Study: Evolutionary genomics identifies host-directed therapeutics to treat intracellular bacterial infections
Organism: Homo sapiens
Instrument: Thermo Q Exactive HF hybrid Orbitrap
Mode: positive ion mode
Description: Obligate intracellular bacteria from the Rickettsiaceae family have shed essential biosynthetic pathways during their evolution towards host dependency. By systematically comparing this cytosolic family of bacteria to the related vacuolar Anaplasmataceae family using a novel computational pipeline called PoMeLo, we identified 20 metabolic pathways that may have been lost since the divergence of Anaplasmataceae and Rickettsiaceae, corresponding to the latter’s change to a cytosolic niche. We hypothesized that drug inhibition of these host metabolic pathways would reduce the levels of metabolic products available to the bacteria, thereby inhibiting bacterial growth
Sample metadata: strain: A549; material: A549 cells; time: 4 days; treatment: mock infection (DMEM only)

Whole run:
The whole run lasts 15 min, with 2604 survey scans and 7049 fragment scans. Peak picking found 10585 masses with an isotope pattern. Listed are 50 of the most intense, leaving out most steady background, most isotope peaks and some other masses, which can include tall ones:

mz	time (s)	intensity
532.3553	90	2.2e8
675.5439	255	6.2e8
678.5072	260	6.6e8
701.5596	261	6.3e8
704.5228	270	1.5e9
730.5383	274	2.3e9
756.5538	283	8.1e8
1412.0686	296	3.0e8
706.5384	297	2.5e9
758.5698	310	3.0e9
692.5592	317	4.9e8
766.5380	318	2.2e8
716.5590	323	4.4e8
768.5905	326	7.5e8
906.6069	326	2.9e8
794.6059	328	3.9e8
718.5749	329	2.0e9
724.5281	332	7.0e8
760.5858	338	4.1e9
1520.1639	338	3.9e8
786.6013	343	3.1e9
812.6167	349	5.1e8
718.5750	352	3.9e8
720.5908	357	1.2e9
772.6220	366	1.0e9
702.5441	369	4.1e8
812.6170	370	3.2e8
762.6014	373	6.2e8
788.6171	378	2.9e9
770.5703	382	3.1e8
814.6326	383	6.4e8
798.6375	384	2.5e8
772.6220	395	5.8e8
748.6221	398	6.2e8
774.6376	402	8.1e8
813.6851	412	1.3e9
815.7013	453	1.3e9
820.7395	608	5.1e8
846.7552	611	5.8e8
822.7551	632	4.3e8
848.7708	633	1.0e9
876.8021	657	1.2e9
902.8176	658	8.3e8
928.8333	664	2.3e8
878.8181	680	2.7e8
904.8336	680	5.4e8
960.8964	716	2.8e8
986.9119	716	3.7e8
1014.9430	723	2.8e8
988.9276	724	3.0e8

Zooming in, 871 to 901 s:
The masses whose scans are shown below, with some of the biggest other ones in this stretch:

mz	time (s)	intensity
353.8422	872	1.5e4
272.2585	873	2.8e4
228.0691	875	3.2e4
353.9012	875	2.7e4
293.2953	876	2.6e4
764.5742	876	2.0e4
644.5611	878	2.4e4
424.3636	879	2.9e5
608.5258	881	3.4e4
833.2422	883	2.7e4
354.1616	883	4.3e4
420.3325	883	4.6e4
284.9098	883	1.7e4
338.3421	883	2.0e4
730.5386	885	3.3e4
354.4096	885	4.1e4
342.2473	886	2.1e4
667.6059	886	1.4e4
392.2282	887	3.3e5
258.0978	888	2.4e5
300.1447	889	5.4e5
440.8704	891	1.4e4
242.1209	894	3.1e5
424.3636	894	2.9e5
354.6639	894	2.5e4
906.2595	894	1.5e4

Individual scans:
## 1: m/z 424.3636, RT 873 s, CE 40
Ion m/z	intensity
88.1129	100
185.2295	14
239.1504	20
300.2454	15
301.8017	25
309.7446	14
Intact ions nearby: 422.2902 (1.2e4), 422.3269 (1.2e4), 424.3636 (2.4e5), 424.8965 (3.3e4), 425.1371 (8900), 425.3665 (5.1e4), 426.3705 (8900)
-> Ion formula probably C22H50NO6+. Likely class: Organooxygen compounds. A better scan would help confirm this.
Fragment ions:
- 239.1504 = C10H23O6+

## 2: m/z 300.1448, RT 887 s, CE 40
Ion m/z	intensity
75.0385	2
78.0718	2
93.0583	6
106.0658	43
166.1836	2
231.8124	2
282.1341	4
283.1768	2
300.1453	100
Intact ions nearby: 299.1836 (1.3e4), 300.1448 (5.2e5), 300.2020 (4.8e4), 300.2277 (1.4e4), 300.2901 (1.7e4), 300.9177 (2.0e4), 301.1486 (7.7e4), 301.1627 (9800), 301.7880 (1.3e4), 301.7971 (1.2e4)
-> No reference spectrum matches. Candidate ion formulas, none certain: C14H22NO6+, score 0.88. Top candidate: [M+H]+ of C14H21NO6. Small ions: 106.0658 C7H8N+.

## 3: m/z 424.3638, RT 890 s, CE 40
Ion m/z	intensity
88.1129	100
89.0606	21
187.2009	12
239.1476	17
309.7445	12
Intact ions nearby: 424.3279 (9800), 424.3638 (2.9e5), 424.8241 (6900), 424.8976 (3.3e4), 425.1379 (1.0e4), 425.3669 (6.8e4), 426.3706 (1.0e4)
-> Ion formula probably C22H50NO6+.

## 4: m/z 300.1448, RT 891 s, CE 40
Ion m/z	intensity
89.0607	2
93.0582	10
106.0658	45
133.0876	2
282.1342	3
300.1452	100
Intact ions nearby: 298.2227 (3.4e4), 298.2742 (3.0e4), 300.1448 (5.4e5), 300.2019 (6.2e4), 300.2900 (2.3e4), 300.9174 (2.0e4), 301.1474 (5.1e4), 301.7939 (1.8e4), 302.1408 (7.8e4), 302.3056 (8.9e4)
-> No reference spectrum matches. Candidate ion formulas, none certain: C14H22NO6+, score 0.81. Top candidate: [M+H]+ of C14H21NO6. Under C14H22NO6+: fragments: 133.0876 C6H13O3+, 106.0658 C7H8N+, 89.0607 C4H9O2+.

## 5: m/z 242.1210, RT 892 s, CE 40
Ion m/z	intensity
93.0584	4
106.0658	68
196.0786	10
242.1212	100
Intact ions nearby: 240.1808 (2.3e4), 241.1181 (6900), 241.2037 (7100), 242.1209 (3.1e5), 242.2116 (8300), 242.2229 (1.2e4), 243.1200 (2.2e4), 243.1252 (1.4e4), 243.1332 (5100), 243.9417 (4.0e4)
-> Ion formula probably C12H20NO2S+. Likely class: Benzene and substituted derivatives. A better scan would help confirm this.
Fragment ions:
- 106.0658 = C7H8N+
- 242.1212 = precursor

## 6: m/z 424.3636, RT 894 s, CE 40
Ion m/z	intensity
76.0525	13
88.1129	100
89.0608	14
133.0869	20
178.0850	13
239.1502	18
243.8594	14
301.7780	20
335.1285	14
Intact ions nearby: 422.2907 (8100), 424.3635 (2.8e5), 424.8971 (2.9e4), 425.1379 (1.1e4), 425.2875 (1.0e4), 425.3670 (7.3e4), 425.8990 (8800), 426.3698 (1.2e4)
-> Ion formula probably C22H50NO6+. Likely class: Organooxygen compounds.
Fragment ions:
- 239.1502 = C10H23O6+

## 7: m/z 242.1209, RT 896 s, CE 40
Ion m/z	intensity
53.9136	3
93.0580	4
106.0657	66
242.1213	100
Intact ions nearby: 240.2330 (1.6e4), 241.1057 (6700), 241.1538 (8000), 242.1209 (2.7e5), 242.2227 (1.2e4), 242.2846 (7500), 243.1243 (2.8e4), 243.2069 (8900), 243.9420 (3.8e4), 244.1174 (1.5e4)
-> Ion formula probably C12H20NO2S+. Likely class: Benzene and substituted derivatives.
Fragment ions:
- 106.0657 = C7H8N+
- 242.1213 = precursor

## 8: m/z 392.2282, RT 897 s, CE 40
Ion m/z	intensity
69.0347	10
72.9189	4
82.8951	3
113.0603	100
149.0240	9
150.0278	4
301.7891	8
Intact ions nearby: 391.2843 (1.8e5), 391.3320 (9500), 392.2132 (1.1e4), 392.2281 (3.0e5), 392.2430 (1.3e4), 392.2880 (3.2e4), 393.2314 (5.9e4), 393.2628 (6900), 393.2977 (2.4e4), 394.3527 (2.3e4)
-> Tentatively C=C(C)C(=O)OCCOCCOCCOCCOCCOC(=O)C(=C)C (C18H30O8, [M+NH4]+).
Structure candidates for C18H30O8 [M+NH4]+, most likely first:
- 68% C=C(C)C(=O)OCCOCCOCCOCCOCCOC(=O)C(=C)C
- 32% none of these
Fragment ions:
- 69.0347 = C4H5O+
- 113.0603 = C6H9O2+
- 149.0240 = C8H5O3+

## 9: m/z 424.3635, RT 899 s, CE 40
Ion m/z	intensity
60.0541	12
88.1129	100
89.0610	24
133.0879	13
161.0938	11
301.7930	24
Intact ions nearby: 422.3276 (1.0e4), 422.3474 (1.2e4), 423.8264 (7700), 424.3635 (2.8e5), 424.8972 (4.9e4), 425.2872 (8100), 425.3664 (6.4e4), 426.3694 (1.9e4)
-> Ion formula probably C22H50NO6+. Likely class: Organooxygen compounds. A better scan would help confirm this.

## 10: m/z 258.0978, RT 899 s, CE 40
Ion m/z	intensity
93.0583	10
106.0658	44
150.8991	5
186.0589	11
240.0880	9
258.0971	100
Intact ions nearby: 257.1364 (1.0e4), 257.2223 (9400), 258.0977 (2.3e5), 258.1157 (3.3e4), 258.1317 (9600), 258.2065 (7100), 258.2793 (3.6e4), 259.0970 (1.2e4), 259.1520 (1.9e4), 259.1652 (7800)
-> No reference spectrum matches. Candidate ion formulas, none certain: C11H16NO6+, score 0.84. Top candidate: [M+H]+ of C11H15NO6. Under C11H16NO6+: fragments: 240.0880 C11H14NO5+, 106.0658 C7H8N+. Losses from the precursor: H2O to 240.0880.

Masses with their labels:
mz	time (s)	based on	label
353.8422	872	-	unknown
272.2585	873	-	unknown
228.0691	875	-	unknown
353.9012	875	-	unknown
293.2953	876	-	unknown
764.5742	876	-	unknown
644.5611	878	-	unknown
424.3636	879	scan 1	tentatively C22H50NO6+
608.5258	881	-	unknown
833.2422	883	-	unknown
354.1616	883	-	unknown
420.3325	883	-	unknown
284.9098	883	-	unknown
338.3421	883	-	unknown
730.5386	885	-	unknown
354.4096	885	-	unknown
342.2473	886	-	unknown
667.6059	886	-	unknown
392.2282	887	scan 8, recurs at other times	tentatively C=C(C)C(=O)OCCOCCOCCOCCOCCOC(=O)C(=C)C, C18H30O8 [M+NH4]+, usually a lab contaminant (perhaps background, or a peak's tail)
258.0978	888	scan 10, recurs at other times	unknown (perhaps background, or a peak's tail)
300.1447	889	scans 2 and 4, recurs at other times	unknown (perhaps background, or a peak's tail)
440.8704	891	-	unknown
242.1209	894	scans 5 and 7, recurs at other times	tentatively C12H20NO2S+ (perhaps background, or a peak's tail)
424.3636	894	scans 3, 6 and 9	tentatively C22H50NO6+
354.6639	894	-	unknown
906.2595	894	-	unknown